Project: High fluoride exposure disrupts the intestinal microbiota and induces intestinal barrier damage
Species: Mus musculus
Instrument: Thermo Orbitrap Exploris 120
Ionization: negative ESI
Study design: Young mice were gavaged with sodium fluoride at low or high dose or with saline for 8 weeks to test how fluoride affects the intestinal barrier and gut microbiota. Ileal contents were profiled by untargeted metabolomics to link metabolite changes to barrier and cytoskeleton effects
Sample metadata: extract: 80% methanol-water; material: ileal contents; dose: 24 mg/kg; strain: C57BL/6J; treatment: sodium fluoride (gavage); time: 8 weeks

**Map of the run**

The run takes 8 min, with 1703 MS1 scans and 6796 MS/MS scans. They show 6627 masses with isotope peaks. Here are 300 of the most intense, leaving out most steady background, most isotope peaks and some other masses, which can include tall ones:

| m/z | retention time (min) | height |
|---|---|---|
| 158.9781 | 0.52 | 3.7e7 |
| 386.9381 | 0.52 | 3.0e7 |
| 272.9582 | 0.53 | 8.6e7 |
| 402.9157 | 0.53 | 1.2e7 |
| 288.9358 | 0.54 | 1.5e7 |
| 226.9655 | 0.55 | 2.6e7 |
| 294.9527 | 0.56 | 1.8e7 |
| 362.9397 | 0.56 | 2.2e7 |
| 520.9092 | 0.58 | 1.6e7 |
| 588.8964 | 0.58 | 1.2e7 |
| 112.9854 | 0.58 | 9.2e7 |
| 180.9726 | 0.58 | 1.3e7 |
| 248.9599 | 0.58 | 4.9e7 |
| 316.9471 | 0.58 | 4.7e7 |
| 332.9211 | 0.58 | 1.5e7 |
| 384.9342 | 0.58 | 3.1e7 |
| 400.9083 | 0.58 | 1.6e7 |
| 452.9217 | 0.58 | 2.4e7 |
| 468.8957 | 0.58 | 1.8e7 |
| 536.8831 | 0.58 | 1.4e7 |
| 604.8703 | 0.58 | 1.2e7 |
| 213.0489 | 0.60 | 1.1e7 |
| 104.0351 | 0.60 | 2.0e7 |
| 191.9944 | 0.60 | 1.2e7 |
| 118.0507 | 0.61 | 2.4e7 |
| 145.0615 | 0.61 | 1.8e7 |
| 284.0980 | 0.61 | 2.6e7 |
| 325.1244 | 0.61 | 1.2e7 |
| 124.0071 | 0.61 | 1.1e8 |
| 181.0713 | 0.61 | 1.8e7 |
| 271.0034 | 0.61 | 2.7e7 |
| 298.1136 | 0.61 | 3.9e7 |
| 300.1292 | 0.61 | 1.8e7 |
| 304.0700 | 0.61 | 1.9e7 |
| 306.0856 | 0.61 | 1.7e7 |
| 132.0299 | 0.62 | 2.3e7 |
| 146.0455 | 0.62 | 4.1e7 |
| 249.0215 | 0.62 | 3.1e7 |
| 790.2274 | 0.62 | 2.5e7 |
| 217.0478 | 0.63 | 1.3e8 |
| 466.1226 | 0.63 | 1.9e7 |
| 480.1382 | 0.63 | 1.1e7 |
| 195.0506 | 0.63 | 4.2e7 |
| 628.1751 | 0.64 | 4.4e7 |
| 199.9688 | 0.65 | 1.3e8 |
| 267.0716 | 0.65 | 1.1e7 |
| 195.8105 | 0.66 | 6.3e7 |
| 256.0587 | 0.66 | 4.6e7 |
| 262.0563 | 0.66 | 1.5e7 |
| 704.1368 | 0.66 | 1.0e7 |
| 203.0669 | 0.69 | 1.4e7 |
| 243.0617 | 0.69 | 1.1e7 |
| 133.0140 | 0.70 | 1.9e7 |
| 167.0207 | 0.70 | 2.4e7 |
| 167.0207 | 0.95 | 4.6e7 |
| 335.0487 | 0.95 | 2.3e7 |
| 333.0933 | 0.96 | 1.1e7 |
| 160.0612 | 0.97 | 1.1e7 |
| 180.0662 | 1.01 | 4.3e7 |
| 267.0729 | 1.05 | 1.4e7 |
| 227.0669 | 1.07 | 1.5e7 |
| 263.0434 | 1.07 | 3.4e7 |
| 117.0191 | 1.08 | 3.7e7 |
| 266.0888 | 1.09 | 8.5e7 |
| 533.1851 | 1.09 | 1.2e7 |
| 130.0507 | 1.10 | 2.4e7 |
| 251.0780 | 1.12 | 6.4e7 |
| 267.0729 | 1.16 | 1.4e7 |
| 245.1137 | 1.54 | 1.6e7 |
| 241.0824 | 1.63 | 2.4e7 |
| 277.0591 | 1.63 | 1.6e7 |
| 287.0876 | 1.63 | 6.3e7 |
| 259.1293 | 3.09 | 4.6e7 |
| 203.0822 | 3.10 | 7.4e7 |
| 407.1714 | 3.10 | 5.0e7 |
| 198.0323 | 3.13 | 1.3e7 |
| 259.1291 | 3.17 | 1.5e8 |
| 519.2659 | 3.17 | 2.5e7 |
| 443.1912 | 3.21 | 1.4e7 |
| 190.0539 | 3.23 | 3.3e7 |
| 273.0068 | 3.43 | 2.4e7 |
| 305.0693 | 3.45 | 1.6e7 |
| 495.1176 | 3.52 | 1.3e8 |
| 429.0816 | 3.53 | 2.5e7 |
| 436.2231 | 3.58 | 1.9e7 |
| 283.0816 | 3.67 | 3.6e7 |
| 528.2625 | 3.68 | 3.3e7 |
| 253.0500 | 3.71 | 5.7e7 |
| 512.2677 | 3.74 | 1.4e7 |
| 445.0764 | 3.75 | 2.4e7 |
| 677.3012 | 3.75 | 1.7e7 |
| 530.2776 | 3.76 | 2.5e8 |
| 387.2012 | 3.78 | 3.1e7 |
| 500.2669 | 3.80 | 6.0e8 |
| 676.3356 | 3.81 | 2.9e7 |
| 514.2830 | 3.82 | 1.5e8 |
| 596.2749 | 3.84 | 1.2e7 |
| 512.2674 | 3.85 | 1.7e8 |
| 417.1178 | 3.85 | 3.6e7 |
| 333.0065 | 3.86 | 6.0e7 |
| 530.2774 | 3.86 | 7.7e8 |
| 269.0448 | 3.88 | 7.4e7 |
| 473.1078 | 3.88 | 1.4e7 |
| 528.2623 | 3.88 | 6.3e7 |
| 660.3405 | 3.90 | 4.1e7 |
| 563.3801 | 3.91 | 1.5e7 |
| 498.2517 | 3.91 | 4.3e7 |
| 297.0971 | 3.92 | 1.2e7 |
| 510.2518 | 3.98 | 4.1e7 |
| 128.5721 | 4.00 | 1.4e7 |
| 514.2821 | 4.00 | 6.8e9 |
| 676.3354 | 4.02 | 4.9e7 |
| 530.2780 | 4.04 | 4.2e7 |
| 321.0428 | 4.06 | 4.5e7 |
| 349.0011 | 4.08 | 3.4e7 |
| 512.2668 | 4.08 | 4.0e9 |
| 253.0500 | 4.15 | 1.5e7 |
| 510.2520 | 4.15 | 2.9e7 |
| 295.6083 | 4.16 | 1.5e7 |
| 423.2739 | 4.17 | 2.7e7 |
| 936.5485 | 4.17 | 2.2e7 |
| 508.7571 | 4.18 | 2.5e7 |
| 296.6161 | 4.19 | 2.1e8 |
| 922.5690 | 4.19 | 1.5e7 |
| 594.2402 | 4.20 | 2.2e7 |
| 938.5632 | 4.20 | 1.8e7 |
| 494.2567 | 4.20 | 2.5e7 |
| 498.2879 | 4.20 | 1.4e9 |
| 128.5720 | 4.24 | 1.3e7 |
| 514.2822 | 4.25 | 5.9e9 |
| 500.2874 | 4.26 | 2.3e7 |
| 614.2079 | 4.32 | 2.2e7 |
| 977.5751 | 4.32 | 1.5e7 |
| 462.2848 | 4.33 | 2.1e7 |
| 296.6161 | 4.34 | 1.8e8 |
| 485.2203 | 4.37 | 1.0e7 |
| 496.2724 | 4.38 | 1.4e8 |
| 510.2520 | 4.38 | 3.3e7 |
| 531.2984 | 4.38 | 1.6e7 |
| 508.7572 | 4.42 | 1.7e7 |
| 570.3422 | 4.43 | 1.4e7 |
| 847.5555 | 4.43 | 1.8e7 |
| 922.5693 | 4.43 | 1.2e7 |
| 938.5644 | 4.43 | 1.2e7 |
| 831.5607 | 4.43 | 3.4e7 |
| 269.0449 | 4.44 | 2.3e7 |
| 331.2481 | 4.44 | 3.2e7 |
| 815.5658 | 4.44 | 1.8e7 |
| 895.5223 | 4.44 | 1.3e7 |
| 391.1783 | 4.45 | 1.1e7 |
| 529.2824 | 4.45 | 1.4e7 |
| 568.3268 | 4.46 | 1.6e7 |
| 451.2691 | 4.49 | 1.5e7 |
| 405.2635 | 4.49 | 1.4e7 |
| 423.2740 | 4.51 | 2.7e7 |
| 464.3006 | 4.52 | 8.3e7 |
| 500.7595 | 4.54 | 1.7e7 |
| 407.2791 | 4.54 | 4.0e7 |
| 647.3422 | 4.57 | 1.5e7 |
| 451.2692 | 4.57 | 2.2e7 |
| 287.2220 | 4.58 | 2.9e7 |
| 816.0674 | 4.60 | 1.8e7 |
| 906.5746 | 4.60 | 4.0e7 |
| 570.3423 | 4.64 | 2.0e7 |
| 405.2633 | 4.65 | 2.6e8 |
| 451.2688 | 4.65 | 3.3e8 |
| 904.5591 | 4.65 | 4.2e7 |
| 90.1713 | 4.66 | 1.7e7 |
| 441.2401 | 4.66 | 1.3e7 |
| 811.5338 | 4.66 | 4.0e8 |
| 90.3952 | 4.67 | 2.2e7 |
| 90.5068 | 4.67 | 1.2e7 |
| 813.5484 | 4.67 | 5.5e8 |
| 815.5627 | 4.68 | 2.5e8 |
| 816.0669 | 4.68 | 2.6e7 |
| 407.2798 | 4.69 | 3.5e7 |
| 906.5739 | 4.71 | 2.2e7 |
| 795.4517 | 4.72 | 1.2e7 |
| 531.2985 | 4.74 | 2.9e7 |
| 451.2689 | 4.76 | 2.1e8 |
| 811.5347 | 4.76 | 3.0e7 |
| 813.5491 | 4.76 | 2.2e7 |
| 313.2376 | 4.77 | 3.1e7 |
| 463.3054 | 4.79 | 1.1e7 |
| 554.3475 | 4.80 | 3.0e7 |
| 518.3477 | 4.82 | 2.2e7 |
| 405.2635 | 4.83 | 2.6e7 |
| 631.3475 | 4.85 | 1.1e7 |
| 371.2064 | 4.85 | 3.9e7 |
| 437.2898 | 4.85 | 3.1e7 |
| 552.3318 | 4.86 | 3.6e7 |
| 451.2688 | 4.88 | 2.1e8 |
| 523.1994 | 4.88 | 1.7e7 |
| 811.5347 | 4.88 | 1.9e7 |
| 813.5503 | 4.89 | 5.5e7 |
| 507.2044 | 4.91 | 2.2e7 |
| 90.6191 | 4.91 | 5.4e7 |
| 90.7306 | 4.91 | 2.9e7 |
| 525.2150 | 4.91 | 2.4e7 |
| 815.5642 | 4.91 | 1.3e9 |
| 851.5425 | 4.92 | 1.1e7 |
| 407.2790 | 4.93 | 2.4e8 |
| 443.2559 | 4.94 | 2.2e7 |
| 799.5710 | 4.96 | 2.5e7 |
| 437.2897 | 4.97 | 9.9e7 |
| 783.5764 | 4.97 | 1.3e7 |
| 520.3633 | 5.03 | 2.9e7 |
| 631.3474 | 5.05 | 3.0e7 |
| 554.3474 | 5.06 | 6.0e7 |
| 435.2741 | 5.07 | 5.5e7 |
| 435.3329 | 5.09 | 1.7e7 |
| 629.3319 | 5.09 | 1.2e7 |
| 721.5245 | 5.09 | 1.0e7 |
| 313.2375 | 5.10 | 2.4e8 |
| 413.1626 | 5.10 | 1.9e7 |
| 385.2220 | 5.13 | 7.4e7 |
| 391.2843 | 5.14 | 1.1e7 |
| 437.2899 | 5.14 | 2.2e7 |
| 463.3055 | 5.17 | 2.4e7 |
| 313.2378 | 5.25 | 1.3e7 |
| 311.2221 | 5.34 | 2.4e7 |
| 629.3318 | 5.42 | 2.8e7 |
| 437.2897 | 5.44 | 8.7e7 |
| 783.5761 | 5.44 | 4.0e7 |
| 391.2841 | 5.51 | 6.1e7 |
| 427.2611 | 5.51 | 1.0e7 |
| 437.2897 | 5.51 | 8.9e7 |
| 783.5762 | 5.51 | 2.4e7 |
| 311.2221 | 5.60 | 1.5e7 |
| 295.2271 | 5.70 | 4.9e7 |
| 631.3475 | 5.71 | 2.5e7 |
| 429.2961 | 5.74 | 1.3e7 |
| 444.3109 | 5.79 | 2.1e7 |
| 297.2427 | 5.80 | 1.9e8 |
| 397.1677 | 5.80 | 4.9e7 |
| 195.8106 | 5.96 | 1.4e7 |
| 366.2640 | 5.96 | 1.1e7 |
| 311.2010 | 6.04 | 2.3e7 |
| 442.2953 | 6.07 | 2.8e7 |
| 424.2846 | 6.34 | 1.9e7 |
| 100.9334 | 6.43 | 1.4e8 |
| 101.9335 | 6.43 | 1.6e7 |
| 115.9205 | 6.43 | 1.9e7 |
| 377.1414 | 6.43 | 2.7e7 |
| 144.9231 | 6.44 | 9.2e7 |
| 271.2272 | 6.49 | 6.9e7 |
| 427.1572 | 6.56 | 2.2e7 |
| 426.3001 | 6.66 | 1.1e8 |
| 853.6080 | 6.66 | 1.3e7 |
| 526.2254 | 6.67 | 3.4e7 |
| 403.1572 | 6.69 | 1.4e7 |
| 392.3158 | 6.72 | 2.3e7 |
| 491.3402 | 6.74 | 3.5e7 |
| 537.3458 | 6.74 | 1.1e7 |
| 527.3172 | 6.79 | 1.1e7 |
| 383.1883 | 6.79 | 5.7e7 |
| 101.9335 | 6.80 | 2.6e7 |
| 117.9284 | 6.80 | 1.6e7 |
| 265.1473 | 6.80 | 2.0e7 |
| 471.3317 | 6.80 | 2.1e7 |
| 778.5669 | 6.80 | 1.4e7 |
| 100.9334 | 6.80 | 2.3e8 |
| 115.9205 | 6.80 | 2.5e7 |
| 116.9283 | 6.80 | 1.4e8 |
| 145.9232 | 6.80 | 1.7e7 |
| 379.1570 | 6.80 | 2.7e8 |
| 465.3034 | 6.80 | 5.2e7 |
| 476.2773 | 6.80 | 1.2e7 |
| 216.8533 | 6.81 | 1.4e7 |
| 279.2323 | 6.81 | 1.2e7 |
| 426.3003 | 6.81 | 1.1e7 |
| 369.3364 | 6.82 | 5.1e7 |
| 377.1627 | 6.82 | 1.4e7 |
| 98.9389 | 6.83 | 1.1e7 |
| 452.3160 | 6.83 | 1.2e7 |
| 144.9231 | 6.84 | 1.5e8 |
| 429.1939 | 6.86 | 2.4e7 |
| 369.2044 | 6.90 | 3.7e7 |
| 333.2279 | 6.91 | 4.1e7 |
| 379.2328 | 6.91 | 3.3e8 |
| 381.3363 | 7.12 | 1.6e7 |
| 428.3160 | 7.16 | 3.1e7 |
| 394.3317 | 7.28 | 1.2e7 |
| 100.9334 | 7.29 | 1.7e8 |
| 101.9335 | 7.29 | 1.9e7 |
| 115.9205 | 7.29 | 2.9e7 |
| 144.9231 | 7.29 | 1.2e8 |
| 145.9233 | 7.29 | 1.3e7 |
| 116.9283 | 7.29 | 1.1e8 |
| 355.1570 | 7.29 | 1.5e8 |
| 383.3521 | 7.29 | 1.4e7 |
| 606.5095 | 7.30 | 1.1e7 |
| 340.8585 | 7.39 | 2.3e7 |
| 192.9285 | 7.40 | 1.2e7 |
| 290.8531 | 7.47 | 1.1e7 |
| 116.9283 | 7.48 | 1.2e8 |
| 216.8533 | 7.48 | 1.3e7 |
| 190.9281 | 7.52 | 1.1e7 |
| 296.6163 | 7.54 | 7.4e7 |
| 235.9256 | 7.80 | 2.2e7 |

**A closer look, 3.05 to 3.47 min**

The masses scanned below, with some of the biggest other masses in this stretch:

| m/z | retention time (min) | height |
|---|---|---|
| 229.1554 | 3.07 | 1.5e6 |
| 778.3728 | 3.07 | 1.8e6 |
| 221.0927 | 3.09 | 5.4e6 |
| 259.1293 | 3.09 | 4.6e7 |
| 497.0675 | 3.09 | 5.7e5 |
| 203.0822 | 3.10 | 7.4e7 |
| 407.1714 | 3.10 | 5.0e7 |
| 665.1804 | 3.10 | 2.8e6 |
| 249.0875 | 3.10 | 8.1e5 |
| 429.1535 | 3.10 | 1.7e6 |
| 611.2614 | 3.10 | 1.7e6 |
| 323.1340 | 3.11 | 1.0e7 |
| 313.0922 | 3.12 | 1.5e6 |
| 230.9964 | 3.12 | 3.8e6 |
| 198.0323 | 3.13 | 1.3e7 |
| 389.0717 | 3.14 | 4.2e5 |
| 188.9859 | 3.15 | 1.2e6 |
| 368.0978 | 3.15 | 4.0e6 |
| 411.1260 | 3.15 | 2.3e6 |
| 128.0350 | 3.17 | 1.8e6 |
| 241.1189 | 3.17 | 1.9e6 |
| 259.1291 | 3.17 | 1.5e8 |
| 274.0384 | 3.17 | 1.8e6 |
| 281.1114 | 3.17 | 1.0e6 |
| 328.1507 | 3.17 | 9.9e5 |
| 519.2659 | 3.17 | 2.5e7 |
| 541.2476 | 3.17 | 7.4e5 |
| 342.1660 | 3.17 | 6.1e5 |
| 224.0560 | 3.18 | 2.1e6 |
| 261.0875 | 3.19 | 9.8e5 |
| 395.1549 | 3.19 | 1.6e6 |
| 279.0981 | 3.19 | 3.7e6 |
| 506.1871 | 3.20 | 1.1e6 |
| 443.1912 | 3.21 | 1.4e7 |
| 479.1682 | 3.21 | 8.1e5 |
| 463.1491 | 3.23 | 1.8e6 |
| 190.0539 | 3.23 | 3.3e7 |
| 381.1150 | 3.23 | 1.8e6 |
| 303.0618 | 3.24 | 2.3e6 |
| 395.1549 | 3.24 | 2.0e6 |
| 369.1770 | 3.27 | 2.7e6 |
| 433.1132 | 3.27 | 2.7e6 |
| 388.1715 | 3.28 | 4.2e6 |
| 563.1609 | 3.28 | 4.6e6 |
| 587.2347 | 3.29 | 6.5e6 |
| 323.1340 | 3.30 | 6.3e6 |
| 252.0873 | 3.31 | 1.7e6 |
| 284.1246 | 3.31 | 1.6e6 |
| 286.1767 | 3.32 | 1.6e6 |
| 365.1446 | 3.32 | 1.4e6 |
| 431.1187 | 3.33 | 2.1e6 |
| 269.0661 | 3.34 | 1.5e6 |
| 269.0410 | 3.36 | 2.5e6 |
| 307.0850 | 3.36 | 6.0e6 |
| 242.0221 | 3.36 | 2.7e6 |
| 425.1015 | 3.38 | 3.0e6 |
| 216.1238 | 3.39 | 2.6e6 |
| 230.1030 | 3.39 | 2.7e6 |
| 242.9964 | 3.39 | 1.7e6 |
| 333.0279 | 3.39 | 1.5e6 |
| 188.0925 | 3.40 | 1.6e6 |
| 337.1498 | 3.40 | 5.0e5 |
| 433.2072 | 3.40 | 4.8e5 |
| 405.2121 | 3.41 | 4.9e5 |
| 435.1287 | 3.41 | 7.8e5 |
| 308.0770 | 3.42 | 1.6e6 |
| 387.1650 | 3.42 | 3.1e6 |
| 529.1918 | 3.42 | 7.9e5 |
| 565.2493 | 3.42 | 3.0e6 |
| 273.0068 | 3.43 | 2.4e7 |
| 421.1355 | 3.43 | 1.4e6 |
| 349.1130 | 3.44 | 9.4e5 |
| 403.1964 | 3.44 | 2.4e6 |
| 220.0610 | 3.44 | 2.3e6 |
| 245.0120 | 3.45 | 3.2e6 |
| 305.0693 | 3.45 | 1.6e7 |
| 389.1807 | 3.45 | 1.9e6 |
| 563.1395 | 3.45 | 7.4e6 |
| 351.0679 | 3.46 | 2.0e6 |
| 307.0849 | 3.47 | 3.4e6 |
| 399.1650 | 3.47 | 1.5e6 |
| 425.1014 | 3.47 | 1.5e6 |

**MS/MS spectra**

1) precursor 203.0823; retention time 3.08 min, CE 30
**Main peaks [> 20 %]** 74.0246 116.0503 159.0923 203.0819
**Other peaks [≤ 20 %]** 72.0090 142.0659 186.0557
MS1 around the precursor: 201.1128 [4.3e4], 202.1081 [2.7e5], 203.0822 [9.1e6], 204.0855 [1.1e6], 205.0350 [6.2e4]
Level 2: Tryptophan | C11H12N2O2 | [M-H]- | NC(Cc1c[nH]c2ccccc12)C(=O)O.
Peaks: 203.0819: C11H11N2O2- (precursor); 186.0557: C11H8NO2- loss of NH3; 159.0923: C10H11N2- loss of CO2; 142.0659: C10H8N- loss of CH3NO2; 116.0503: C8H6N- (*c1c[nH]c2ccccc12); 74.0246: C2H4NO2- glycinate; 72.0090: C2H2NO2-

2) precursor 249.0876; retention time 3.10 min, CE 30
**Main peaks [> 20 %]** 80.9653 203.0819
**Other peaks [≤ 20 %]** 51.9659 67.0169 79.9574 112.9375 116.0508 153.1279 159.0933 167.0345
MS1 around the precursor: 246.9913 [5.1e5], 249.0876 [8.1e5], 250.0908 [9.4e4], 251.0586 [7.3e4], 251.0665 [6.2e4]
Elutes with scan 1, and together they fit one molecule, C11H12N2O2, as [M-H]- there and [M+HCOO]- here. That would make the ion C12H13N2O4-.
Peaks: 203.0819: C11H11N2O2- loss of CH2O2; 167.0345: C8H7O4- loss of C4H6N2; 159.0933: C10H11N2- loss of C2H2O4; 116.0508: C8H6N-

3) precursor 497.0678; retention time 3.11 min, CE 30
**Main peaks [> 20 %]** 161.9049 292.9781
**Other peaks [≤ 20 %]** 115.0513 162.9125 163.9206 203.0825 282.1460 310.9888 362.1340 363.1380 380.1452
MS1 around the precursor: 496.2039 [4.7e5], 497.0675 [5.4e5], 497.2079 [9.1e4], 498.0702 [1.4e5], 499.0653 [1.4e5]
Likely inorganic or metal-containing ion. (p = 0.80)

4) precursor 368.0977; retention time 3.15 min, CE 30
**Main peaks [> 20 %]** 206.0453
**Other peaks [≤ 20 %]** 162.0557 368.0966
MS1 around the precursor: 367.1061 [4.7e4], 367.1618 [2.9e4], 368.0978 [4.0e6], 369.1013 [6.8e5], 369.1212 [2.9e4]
Likely formula C16H19NO9 ([M-H]-, ion C16H18NO9-). (p = 1.00).
Peaks: 368.0966: C16H18NO9- (precursor); 206.0453: C10H8NO4-; 162.0557: C9H8NO2-

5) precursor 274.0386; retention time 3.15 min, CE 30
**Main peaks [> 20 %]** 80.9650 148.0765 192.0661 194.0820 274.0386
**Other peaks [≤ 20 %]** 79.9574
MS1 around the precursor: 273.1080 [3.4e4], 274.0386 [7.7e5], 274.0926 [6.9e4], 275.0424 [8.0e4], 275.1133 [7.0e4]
Ion formula C10H12NO6S-; adduct and structure open. (p = 1.00).
Peaks: 274.0386: C10H12NO6S- (precursor); 194.0820: C10H12NO3- loss of SO3; 192.0661: C10H10NO3- loss of H2O3S; 148.0765: C9H10NO-; 80.9650: HO3S-

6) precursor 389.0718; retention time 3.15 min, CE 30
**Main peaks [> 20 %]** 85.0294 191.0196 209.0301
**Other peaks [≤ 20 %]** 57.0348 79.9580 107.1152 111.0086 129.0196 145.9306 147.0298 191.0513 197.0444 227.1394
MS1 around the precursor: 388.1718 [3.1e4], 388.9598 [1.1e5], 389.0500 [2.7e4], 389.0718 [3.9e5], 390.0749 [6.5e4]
Likely formula C15H18O12 ([M-H]-, ion C15H17O12-). (p = 0.98).
Peaks: 209.0301: C6H9O8-; 197.0444: C9H9O5-; 191.0196: C6H7O7-; 147.0298: C5H7O5-; 129.0196: C5H5O4-; 111.0086: C5H3O3-; 85.0294: C4H5O2-
Ranked candidates for C15H18O12 [M-H]-: COc1cc(C(=O)OC(C(=O)O)C(O)C(O)C(O)C(=O)O)cc(OC)c1O (in silico) 0.21; none of these 0.79

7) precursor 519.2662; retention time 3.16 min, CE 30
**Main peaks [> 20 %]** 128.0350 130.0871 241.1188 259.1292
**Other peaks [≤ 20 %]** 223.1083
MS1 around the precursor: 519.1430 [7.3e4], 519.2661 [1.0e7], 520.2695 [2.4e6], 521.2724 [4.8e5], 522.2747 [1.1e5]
Ion formula C22H39N4O10-; adduct and structure open. (p = 0.99).
Peaks: 259.1292: C11H19N2O5-; 241.1188: C11H17N2O4-; 223.1083: C11H15N2O3-; 130.0871: C6H12NO2-; 128.0350: C5H6NO3-

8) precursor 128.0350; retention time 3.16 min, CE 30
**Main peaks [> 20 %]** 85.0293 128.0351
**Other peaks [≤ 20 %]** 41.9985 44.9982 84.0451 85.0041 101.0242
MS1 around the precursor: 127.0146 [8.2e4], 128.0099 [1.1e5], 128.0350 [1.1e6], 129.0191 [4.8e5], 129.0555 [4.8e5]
Elutes with scan 7, which has this ion among its fragments, so it may be a piece broken off in the ion source. From this scan alone: Ion formula C5H6NO3-; adduct and structure open. Possibly formed in the source. (p = 1.00).
Peaks: 128.0351: C5H6NO3- (precursor); 101.0242: C4H5O3- loss of HCN; 85.0293: C4H5O2- loss of HNCO; 84.0451: C4H6NO- loss of CO2; 44.9982: CHO2- loss of C4H5NO; 41.9985: CNO- loss of C4H6O2

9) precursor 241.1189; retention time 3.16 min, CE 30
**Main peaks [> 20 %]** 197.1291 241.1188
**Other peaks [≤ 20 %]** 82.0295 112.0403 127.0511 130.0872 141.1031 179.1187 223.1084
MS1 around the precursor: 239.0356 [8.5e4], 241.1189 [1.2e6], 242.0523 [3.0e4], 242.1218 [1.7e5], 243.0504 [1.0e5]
Appears at about the same time as scan 7, which has this ion among its fragments, so it may be a piece formed before the scan. Going by this scan only: Ion formula C11H17N2O4-; adduct and structure open. (p = 1.00).
Peaks: 241.1188: C11H17N2O4- (precursor); 223.1084: C11H15N2O3- loss of H2O; 197.1291: C10H17N2O2- loss of CO2; 179.1187: C10H15N2O- loss of CH2O3; 141.1031: C7H13N2O-; 130.0872: C6H12NO2-; 112.0403: C5H6NO2-; 82.0295: C4H4NO-

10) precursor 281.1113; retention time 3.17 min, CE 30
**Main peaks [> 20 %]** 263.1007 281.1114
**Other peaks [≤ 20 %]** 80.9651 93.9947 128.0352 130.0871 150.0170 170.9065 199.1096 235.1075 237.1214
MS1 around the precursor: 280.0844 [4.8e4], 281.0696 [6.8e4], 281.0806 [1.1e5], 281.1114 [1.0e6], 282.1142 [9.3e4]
Ion formula C11H18N2NaO5-; adduct and structure open. This ion alone may not settle the call. (p = 0.97).
Peaks: 281.1114: C11H18N2NaO5- (precursor); 263.1007: C11H16N2NaO4- loss of H2O; 237.1214: C10H18N2NaO3- loss of CO2; 150.0170: C5H5NNaO3-; 130.0871: C6H12NO2-; 128.0352: C5H6NO3-

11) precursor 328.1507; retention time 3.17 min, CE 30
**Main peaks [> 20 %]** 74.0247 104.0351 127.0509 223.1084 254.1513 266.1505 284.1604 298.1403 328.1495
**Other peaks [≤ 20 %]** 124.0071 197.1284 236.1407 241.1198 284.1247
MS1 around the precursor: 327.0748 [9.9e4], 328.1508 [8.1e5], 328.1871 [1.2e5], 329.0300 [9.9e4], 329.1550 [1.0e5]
Likely formula C14H23N3O6 ([M-H]-, ion C14H22N3O6-). (p = 0.99).
Peaks: 328.1495: C14H22N3O6- (precursor); 298.1403: C13H20N3O5- loss of CH2O; 284.1604: C13H22N3O4- loss of CO2; 284.1247: C12H18N3O5- loss of C2H4O; 266.1505: C13H20N3O3- loss of CH2O3; 254.1513: C12H20N3O3- loss of C2H2O3; 241.1198: C11H17N2O4- loss of C3H5NO2; 236.1407: C12H18N3O2- loss of C2H4O4; 223.1084: C11H15N2O3-; 197.1284: C10H17N2O2-; 127.0509: C5H7N2O2-; 104.0351: C3H6NO3-; 74.0247: C2H4NO2-

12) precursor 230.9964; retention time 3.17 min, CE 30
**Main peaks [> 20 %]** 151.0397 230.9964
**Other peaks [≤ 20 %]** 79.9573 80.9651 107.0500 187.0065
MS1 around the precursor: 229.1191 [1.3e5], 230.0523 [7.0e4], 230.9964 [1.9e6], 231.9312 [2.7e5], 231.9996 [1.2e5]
Likely formula C8H8O6S ([M-H]-, ion C8H7O6S-). (p = 0.99).
Peaks: 230.9964: C8H7O6S- (precursor); 151.0397: C8H7O3- loss of SO3
Ranked candidates for C8H8O6S [M-H]-: 2-[4-(sulfooxy)phenyl]acetic acid, O=C(O)Cc1ccc(OS(=O)(=O)O)cc1 0.35; 3-Hydroxyphenylaceitic acid sulfate, O=C(O)Cc1cccc(OS(=O)(=O)O)c1 0.04; none of these 0.61

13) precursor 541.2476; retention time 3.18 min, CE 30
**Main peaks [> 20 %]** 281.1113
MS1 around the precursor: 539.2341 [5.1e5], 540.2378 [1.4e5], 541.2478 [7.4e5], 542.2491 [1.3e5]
Ion formula C22H38N4NaO10-; adduct and structure open. This ion alone may not settle the call. (p = 0.97).
Peaks: 281.1113: C11H18N2NaO5-

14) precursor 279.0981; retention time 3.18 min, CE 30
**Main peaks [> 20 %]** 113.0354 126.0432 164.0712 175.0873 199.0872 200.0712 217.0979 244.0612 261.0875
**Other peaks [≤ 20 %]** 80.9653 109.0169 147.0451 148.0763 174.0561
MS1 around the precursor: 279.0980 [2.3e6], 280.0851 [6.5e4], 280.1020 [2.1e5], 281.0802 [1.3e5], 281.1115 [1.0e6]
Neutral formula C13H16N2O5 ([M-H]-); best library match Asp-Phe, SMILES NC(CC(=O)O)C(O)=NC(Cc1ccccc1)C(=O)O.
Peaks: 261.0875: C13H13N2O4- loss of H2O; 244.0612: C13H10NO4- loss of H2O + NH3; 217.0979: C12H13N2O2- loss of CH2O3; 200.0712: C12H10NO2- loss of CH5NO3; 199.0872: C12H11N2O- loss of CH4O4; 175.0873: C10H11N2O-; 174.0561: C10H8NO2-; 164.0712: C9H10NO2-; 148.0763: C9H10NO-; 147.0451: C9H7O2- (*C(Cc1ccccc1)C(=O)O); 126.0432: C5H6N2O2-•; 113.0354: C4H5N2O2-; 109.0169: C5H3NO2-•

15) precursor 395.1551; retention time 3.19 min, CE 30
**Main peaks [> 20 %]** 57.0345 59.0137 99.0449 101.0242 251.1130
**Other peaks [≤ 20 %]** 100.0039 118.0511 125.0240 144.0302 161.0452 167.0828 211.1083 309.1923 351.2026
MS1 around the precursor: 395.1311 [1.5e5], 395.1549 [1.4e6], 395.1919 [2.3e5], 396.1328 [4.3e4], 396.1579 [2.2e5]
Likely formula C16H28O11 ([M-H]-, ion C16H27O11-). (p = 0.96).
Peaks: 251.1130: C10H19O7-; 161.0452: C6H9O5-; 125.0240: C6H5O3-; 101.0242: C4H5O3-; 99.0449: C5H7O2-; 59.0137: C2H3O2-; 57.0345: C3H5O-
Ranked candidates for C16H28O11 [M-H]-: CC(O)C(C)OC1OC(COC(=O)CC(C)(O)CC(=O)O)C(O)C(O)C1O (in silico) 0.12; none of these 0.88

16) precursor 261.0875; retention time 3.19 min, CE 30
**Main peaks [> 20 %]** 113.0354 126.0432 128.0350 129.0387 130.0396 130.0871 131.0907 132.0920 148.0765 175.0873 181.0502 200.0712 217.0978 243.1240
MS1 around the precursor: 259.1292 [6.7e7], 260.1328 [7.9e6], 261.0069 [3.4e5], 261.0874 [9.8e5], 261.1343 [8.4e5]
Elutes with scan 14, and together they fit one molecule, C13H16N2O5, as [M-H]- there and [M-H-H2O]- here. The ion is then C13H13N2O4-.
Peaks: 217.0978: C12H13N2O2- loss of CO2; 200.0712: C12H10NO2- loss of CH3NO2; 181.0502: C9H9O4- loss of C4H4N2; 175.0873: C10H11N2O- loss of C3H2O3; 148.0765: C9H10NO-; 128.0350: C5H6NO3-; 126.0432: C5H6N2O2-•; 113.0354: C4H5N2O2-

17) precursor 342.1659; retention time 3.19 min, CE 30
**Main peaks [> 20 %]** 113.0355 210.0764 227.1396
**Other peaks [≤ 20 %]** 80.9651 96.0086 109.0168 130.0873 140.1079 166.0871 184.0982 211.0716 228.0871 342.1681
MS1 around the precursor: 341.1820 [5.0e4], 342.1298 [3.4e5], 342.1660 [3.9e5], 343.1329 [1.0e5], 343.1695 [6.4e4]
Likely formula C15H25N3O6 ([M-H]-, ion C15H24N3O6-). (p = 0.98).
Peaks: 342.1681: C15H24N3O6- (precursor); 228.0871: C10H14NO5-; 227.1396: C11H19N2O3-; 211.0716: C9H11N2O4-; 210.0764: C10H12NO4-; 184.0982: C9H14NO3-; 166.0871: C9H12NO2-; 140.1079: C8H14NO-; 130.0873: C6H12NO2-; 113.0355: C4H5N2O2-
Ranked candidates for C15H25N3O6 [M-H]-: Asp-Pro-Ile, CCC(C)C(NC(=O)C1CCCN1C(=O)C(N)CC(=O)O)C(=O)O 0.08; Asp-Pro-Leu, CC(C)CC(NC(=O)C1CCCN1C(=O)C(N)CC(=O)O)C(=O)O 0.07; none of these 0.85

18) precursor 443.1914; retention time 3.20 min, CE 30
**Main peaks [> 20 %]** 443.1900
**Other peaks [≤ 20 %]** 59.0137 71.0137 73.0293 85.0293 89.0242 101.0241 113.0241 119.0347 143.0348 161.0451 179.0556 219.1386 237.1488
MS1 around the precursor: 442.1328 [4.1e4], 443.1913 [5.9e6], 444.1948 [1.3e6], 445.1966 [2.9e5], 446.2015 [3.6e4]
Ion formula C21H31O10-; adduct and structure open. (p = 1.00).
Peaks: 443.1900: C21H31O10- (precursor); 237.1488: C14H21O3-; 219.1386: C14H19O2-; 179.0556: C6H11O6-; 161.0451: C6H9O5-; 143.0348: C6H7O4-; 119.0347: C4H7O4-; 113.0241: C5H5O3-; 101.0241: C4H5O3-; 89.0242: C3H5O3-; 85.0293: C4H5O2-; 73.0293: C3H5O2-; 71.0137: C3H3O2-; 59.0137: C2H3O2-

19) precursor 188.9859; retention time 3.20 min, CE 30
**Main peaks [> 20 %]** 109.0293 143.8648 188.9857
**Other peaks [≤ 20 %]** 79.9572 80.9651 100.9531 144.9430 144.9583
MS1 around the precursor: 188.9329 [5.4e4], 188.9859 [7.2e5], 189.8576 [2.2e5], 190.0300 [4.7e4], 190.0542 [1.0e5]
Likely formula C6H6O5S ([M-H]-, ion C6H5O5S-). (p = 0.97).
Peaks: 188.9857: C6H5O5S- (precursor); 109.0293: C6H5O2- loss of SO3
Ranked candidates for C6H6O5S [M-H]-: Pyrocatechol sulfate, O=S(=O)(O)Oc1ccccc1O 0.32; Quinol sulfate, O=S(=O)(O)Oc1ccc(O)cc1 0.06; 1-hydroxy-4-oxocyclohexa-2,5-diene-1-sulfonic acid, O=C1C=CC(O)(S(=O)(=O)O)C=C1 0.04; none of these 0.58

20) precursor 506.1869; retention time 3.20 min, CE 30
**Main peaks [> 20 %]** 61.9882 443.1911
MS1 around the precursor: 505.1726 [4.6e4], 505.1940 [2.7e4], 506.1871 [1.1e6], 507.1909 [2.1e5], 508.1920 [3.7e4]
Appears at about the same time as scan 18, and together they fit one molecule, C21H32O10, as [M-H]- there and [M+NO3]- here. That would make the ion C21H32NO13-.

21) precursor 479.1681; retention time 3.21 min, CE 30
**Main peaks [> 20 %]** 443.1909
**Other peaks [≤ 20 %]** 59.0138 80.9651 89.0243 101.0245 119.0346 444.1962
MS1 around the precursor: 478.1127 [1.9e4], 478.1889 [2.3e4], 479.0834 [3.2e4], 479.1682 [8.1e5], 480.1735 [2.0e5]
Elutes with scan 18, and together they fit one molecule, C21H32O10, as [M-H]- there and [M+Cl]- here. The ion is then C21H32ClO10-.
Peaks: 443.1909: C21H31O10- loss of HCl; 119.0346: C4H7O4-; 101.0245: C4H5O3-; 89.0243: C3H5O3-

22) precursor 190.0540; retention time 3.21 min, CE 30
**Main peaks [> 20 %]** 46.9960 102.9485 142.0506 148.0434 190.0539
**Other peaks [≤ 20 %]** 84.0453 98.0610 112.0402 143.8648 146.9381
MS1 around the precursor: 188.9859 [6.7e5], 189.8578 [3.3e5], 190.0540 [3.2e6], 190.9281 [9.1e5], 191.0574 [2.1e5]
Level 2: N-acetyl-dl-methionine | C7H13NO3S | [M-H]- | CSCCC(NC(C)=O)C(=O)O.
Peaks: 190.0539: C7H12NO3S- (precursor); 148.0434: C5H10NO2S- loss of C2H2O; 142.0506: C6H8NO3- loss of CH4S; 112.0402: C5H6NO2- loss of C2H6OS; 98.0610: C5H8NO- loss of C2H4O2S; 84.0453: C4H6NO-; 46.9960: CH3S-

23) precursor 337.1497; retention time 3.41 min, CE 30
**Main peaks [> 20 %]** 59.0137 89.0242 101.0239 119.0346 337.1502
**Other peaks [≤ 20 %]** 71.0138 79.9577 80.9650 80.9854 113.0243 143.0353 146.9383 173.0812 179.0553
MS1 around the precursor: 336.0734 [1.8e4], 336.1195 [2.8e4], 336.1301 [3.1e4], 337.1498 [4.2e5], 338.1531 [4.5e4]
Ion formula C14H25O9-; adduct and structure open. (p = 0.97).
Peaks: 337.1502: C14H25O9- (precursor); 179.0553: C6H11O6-; 173.0812: C8H13O4-; 143.0353: C6H7O4-; 119.0346: C4H7O4-; 113.0243: C5H5O3-; 101.0239: C4H5O3-; 89.0242: C3H5O3-; 71.0138: C3H3O2-; 59.0137: C2H3O2-

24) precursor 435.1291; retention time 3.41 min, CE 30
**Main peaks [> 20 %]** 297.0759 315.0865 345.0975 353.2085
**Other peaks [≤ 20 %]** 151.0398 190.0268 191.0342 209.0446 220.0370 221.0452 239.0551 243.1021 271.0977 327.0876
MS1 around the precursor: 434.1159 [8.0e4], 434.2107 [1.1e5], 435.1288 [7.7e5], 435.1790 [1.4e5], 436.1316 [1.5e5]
[M-H]- of Coatlin A (C21H24O10); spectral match. O=C(c1ccc(O)c(C2OC(CO)C(O)C(O)C2O)c1O)C(O)Cc1ccc(O)cc1.
Peaks: 345.0975: C18H17O7- loss of C3H6O3; 327.0876: C18H15O6-; 315.0865: C17H15O6-; 297.0759: C17H13O5-; 271.0977: C16H15O4-; 243.1021: C15H15O3-; 239.0551: C11H11O6-; 221.0452: C11H9O5-; 209.0446: C10H9O5-; 191.0342: C10H7O4-; 151.0398: C8H7O3-

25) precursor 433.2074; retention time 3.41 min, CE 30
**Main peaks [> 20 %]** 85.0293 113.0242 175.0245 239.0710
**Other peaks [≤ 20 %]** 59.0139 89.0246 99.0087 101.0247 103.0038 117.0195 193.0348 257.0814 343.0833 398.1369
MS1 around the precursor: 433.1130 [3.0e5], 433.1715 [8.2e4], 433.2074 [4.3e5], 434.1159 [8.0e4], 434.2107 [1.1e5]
Ion formula C20H33O10-; adduct and structure open. (p = 0.93).
Peaks: 193.0348: C6H9O7-; 175.0245: C6H7O6-; 117.0195: C4H5O4-; 113.0242: C5H5O3-; 103.0038: C3H3O4-; 101.0247: C4H5O3-; 99.0087: C4H3O3-; 89.0246: C3H5O3-; 85.0293: C4H5O2-; 59.0139: C2H3O2-

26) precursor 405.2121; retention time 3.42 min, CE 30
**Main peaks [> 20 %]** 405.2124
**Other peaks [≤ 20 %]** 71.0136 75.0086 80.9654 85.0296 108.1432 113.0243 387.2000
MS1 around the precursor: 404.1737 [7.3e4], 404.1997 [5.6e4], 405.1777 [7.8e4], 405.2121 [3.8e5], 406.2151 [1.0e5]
Likely formula C19H34O9 ([M-H]-, ion C19H33O9-). (p = 0.92).
Peaks: 405.2124: C19H33O9- (precursor); 113.0243: C5H5O3-; 85.0296: C4H5O2-; 75.0086: C2H3O3-; 71.0136: C3H3O2-

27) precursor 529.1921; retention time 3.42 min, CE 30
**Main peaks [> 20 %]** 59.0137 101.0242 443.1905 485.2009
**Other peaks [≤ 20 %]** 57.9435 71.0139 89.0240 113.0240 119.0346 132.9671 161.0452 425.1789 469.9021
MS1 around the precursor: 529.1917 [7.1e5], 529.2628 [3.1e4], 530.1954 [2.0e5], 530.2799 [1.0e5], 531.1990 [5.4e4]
Ion formula C24H33O13-; adduct and structure open. (p = 0.98).
Peaks: 485.2009: C23H33O11- loss of CO2; 443.1905: C21H31O10- loss of C3H2O3; 161.0452: C6H9O5-; 119.0346: C4H7O4-; 113.0240: C5H5O3-; 101.0242: C4H5O3-; 89.0240: C3H5O3-; 71.0139: C3H3O2-; 59.0137: C2H3O2-

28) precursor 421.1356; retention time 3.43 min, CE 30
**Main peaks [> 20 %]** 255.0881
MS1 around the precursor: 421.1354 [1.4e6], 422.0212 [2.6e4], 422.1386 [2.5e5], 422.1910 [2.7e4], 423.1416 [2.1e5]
Ion formula C18H21N4O8-; adduct and structure open. (p = 1.00). Likely class: Pteridines and derivatives.
Peaks: 255.0881: C13H11N4O2-

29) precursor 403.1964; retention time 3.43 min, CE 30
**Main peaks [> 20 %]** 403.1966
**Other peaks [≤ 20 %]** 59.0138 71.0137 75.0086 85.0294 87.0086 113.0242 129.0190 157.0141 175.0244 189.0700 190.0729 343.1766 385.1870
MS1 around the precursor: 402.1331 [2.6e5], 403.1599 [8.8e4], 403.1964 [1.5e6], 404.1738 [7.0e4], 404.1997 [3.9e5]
Ion formula C19H31O9-; adduct and structure open. (p = 1.00).
Peaks: 403.1966: C19H31O9- (precursor); 385.1870: C19H29O8- loss of H2O; 189.0700: C15H9-; 175.0244: C6H7O6-; 157.0141: C6H5O5-; 129.0190: C5H5O4-; 113.0242: C5H5O3-; 87.0086: C3H3O3-; 85.0294: C4H5O2-; 75.0086: C2H3O3-; 71.0137: C3H3O2-; 59.0138: C2H3O2-

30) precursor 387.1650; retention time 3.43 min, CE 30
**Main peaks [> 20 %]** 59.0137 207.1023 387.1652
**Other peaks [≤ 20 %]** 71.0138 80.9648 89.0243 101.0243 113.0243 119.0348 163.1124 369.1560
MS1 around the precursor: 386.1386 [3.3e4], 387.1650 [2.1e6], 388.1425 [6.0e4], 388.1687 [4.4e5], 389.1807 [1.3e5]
Likely formula C18H28O9 ([M-H]-, ion C18H27O9-). (p = 0.97). Likely class: Fatty Acyls.
Peaks: 387.1652: C18H27O9- (precursor); 207.1023: C12H15O3-; 163.1124: C11H15O-; 119.0348: C4H7O4-; 113.0243: C5H5O3-; 101.0243: C4H5O3-; 89.0243: C3H5O3-; 71.0138: C3H3O2-; 59.0137: C2H3O2-

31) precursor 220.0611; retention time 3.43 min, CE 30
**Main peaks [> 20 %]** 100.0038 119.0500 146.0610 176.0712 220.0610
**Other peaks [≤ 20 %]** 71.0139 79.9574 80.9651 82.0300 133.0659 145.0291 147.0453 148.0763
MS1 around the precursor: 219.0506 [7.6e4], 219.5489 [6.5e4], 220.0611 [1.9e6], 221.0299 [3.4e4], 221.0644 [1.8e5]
Ion formula C11H10NO4-; adduct and structure open. (p = 1.00).
Peaks: 220.0610: C11H10NO4- (precursor); 176.0712: C10H10NO2- loss of CO2; 148.0763: C9H10NO- loss of C2O3; 146.0610: C9H8NO- loss of C2H2O3; 145.0291: C9H5O2- loss of C2H5NO2; 119.0500: C8H7O-; 100.0038: C3H2NO3-; 82.0300: C4H4NO-; 71.0139: C3H3O2-

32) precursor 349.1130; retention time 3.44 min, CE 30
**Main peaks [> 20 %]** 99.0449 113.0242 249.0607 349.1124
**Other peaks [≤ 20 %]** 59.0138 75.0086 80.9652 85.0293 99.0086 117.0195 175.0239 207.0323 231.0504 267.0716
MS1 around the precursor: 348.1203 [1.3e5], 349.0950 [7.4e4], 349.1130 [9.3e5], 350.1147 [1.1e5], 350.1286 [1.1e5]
Ion formula C14H21O10-; adduct and structure open. (p = 1.00).
Peaks: 349.1124: C14H21O10- (precursor); 267.0716: C9H15O9- loss of C5H6O; 249.0607: C9H13O8-; 231.0504: C9H11O7-; 175.0239: C6H7O6-; 117.0195: C4H5O4-; 113.0242: C5H5O3-; 99.0449: C5H7O2-; 99.0086: C4H3O3-; 85.0293: C4H5O2-; 75.0086: C2H3O3-; 59.0138: C2H3O2-

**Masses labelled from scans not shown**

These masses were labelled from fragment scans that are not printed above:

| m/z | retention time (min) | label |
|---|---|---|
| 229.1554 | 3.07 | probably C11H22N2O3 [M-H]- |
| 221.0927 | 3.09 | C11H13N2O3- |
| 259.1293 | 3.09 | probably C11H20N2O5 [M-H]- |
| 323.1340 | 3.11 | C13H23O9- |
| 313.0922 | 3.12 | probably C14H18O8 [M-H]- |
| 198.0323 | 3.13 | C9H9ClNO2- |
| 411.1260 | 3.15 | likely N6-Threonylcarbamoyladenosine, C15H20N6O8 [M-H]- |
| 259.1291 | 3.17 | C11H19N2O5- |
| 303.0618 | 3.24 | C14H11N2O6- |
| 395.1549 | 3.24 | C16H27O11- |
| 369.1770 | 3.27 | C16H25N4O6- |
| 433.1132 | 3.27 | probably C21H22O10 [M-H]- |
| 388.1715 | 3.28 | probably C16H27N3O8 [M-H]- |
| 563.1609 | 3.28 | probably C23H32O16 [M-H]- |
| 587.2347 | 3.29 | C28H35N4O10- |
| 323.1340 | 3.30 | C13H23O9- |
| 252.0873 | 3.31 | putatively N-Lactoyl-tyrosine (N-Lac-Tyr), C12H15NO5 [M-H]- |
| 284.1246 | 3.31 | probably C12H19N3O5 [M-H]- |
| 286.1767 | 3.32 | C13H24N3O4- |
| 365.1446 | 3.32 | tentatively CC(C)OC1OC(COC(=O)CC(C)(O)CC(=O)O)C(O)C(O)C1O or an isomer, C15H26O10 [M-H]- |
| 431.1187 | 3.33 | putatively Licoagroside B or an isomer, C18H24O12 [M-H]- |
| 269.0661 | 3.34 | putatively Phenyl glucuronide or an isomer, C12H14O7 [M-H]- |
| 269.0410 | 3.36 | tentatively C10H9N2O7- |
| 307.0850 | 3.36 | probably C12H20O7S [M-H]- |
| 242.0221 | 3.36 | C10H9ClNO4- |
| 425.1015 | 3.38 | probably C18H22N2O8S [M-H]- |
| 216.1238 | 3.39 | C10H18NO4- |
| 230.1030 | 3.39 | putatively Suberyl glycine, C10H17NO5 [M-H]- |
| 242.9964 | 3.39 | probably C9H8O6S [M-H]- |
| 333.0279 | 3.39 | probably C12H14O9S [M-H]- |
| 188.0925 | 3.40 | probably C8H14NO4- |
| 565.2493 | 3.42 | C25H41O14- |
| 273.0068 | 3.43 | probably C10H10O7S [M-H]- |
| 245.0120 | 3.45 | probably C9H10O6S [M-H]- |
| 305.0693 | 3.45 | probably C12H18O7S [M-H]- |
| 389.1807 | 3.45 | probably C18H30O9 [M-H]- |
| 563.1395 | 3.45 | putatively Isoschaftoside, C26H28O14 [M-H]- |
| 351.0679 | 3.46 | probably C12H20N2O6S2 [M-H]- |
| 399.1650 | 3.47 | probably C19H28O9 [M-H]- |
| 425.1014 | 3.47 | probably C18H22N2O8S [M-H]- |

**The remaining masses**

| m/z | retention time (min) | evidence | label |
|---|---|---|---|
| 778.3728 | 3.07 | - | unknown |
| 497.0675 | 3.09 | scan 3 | probably an inorganic or metal-containing ion |
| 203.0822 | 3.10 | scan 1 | putatively Tryptophan, C11H12N2O2 [M-H]- |
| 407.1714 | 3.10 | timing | probably [2M-H]- of the molecule that gives 203.0822 (putatively Tryptophan) |
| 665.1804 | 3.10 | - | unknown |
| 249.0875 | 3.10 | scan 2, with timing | probably [M+HCOO]- of the molecule that gives 203.0822 (putatively Tryptophan) |
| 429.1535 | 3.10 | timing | probably [2M+Na-2H]- of the molecule that gives 203.0822 (putatively Tryptophan) |
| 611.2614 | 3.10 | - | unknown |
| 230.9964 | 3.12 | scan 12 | probably C8H8O6S [M-H]- |
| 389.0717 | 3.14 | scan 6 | probably C15H18O12 [M-H]- |
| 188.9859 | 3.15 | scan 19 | probably C6H6O5S [M-H]- |
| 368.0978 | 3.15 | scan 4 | probably C16H19NO9 [M-H]- |
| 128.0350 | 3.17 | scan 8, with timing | C5H6NO3-, probably an in-source fragment of the molecule that gives 519.2659 (C22H39N4O10-) |
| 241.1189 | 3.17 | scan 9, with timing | C11H17N2O4-, probably an in-source fragment of the molecule that gives 519.2659 (C22H39N4O10-) |
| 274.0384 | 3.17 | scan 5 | C10H12NO6S- |
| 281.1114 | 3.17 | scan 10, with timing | C11H18N2NaO5-, probably an in-source fragment of the molecule that gives 541.2476 (C22H38N4NaO10-) |
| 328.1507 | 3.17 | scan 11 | probably C14H23N3O6 [M-H]- |
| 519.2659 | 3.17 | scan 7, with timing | probably [2M-H]- of the molecule that gives 259.1291 (C11H20N2O5) |
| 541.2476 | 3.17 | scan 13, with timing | probably [2M+Na-2H]- of the molecule that gives 259.1291 (C11H20N2O5) |
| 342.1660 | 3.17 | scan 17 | probably C15H25N3O6 [M-H]- |
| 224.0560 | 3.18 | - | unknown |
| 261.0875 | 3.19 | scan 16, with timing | probably [M-H-H2O]- of the molecule that gives 279.0981 (putatively Asp-Phe) |
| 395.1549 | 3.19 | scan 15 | probably C16H28O11 [M-H]- |
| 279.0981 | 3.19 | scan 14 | putatively Asp-Phe, C13H16N2O5 [M-H]- |
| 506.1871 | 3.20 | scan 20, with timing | probably [M+NO3]- of the molecule that gives 479.1682 (C21H32O10) |
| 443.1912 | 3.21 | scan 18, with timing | probably [M-H]- of the molecule that gives 479.1682 (C21H32O10) |
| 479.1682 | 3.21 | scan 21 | probably C21H32O10 [M+Cl]- |
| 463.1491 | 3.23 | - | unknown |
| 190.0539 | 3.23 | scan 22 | putatively N-acetyl-dl-methionine, C7H13NO3S [M-H]- |
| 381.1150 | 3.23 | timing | probably [2M-H]- of the molecule that gives 190.0539 (putatively N-acetyl-dl-methionine) |
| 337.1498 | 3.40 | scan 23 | C14H25O9- |
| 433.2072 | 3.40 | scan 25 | C20H33O10- |
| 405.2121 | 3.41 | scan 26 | probably C19H34O9 [M-H]- |
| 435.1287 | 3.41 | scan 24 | putatively Coatlin A, C21H24O10 [M-H]- |
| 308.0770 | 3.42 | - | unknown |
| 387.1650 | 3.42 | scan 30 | probably C18H28O9 [M-H]- |
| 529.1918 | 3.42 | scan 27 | C24H33O13- |
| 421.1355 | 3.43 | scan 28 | C18H21N4O8- |
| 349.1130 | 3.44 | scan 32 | C14H21O10- |
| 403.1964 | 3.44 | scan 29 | C19H31O9- |
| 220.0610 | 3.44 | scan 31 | C11H10NO4- |
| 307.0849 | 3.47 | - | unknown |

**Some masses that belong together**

- At 3.10 min, 4 masses probably come from one molecule, putatively Tryptophan (C11H12N2O2): 203.0822 [M-H]-, 249.0875 [M+HCOO]-, 407.1714 [2M-H]- and 429.1535 [2M+Na-2H]-.
- At 3.17 min, 3 masses probably come from one molecule, C11H20N2O5: 259.1291 [M-H]-, 519.2659 [2M-H]- and 541.2476 [2M+Na-2H]-.
- At 3.19 min, 2 masses probably come from one molecule, putatively Asp-Phe (C13H16N2O5): 279.0981 [M-H]- and 261.0875 [M-H-H2O]-.
- At 3.21 min, 3 masses probably come from one molecule, C21H32O10: 479.1682 [M+Cl]-, 443.1912 [M-H]- and 506.1871 [M+NO3]-.
- At 3.23 min, 2 masses probably come from one molecule, putatively N-acetyl-dl-methionine (C7H13NO3S): 190.0539 [M-H]- and 381.1150 [2M-H]-.